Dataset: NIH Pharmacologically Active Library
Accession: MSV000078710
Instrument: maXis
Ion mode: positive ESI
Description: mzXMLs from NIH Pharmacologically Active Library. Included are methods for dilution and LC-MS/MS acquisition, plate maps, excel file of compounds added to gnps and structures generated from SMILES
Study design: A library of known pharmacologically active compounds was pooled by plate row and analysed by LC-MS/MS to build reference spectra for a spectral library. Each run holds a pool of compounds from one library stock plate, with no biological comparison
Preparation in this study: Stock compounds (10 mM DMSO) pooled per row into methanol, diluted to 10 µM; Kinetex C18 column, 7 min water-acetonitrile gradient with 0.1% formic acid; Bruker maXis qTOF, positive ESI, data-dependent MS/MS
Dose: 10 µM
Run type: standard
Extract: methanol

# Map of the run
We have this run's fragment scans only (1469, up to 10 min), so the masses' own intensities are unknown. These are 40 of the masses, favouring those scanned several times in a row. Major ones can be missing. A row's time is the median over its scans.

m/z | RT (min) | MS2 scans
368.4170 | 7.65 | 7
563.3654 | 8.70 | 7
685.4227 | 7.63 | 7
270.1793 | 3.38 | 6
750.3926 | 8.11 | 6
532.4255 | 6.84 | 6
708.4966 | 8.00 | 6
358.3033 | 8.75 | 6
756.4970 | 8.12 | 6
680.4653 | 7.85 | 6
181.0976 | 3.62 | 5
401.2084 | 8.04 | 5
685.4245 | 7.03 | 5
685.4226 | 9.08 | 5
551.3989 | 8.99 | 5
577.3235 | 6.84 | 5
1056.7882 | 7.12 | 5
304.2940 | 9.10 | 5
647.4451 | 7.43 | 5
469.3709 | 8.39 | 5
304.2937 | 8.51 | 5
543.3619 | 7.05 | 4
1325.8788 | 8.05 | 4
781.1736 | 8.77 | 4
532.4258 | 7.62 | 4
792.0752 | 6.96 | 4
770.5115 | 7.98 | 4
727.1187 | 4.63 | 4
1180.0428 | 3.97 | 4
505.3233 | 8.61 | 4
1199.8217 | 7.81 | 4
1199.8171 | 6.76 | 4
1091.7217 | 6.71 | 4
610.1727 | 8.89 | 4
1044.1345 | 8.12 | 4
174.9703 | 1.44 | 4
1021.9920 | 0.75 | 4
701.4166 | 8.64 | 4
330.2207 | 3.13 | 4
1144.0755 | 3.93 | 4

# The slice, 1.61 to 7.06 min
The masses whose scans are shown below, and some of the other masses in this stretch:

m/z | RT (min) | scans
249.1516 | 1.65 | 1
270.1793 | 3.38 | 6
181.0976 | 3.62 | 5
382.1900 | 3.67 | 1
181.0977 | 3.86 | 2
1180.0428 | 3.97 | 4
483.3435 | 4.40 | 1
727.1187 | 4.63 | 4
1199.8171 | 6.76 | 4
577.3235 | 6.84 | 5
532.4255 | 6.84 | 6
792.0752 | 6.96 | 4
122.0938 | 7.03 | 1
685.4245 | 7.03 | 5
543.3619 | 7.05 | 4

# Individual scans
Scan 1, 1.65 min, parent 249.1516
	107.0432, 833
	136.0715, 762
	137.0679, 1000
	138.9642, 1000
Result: Best ion formula, uncertain: C14H22N2P+. This scan alone may not settle the call. Some main peaks are unassigned, so the spectrum may be mixed.

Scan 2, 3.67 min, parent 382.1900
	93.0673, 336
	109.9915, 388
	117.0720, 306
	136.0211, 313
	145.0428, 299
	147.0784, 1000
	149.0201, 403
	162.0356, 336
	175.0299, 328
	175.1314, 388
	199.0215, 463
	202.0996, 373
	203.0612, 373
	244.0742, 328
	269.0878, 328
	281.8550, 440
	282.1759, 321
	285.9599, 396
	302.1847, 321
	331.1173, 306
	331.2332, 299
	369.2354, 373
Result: [M+H]+ of C22H24FN3O2, probably Benperidol, O=C(CCCN1CCC(n2c(=O)[nH]c3ccccc32)CC1)c1ccc(F)cc1. This scan alone may not settle the call.
Annotated peaks:
- 244.0742 C14H11FNO2+
- 202.0996 C8H13FN3O2+
- 162.0356 C9H5FNO+
- 145.0428 C10H6F+
- 117.0720 C6H10FO+
- 93.0673 C2H9N2O2+
Chance of each structure for C22H24FN3O2 [M+H]+:
- Benperidol, O=C(CCCN1CCC(n2c(=O)[nH]c3ccccc32)CC1)c1ccc(F)cc1 0.74
- something else 0.26

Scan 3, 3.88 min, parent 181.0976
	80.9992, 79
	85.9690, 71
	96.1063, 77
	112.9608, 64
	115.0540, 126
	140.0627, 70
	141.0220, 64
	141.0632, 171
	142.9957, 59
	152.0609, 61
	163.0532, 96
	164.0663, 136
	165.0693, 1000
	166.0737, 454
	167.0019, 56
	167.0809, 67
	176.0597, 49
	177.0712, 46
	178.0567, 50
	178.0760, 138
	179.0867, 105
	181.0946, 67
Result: Best ion formula, uncertain: C9H13N2O2+. This spectrum alone may not be enough to confirm it. Some main peaks are unassigned, so the spectrum may be mixed.

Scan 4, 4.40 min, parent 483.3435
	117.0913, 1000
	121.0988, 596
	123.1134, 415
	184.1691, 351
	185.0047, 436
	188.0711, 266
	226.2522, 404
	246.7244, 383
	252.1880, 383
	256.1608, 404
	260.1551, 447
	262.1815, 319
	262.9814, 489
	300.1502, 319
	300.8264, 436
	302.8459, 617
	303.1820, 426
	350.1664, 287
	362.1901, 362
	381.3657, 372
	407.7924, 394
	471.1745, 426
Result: Best ion formula, uncertain: C26H47N2O6+. This ion alone may not settle the call. Some main peaks are unassigned, so the spectrum may be mixed.

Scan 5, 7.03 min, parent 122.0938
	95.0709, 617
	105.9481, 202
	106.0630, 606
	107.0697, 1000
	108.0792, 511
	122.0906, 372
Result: Best ion formula, uncertain: C6H13NNa+.
Annotated peaks:
- 108.0792 C5H11NNa+
- 106.0630 C5H9NNa+

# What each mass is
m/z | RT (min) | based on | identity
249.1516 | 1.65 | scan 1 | tentatively C14H22N2P+ (the spectrum may be mixed)
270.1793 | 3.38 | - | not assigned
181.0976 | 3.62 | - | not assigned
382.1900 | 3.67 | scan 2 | likely Benperidol, C22H24FN3O2 [M+H]+
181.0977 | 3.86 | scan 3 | tentatively C9H13N2O2+ (the spectrum may be mixed)
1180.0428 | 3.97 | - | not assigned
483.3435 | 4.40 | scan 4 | tentatively C26H47N2O6+ (the spectrum may be mixed)
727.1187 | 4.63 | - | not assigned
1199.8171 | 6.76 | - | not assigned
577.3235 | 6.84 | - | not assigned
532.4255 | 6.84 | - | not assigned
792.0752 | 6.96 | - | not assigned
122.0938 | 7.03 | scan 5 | tentatively C6H13NNa+
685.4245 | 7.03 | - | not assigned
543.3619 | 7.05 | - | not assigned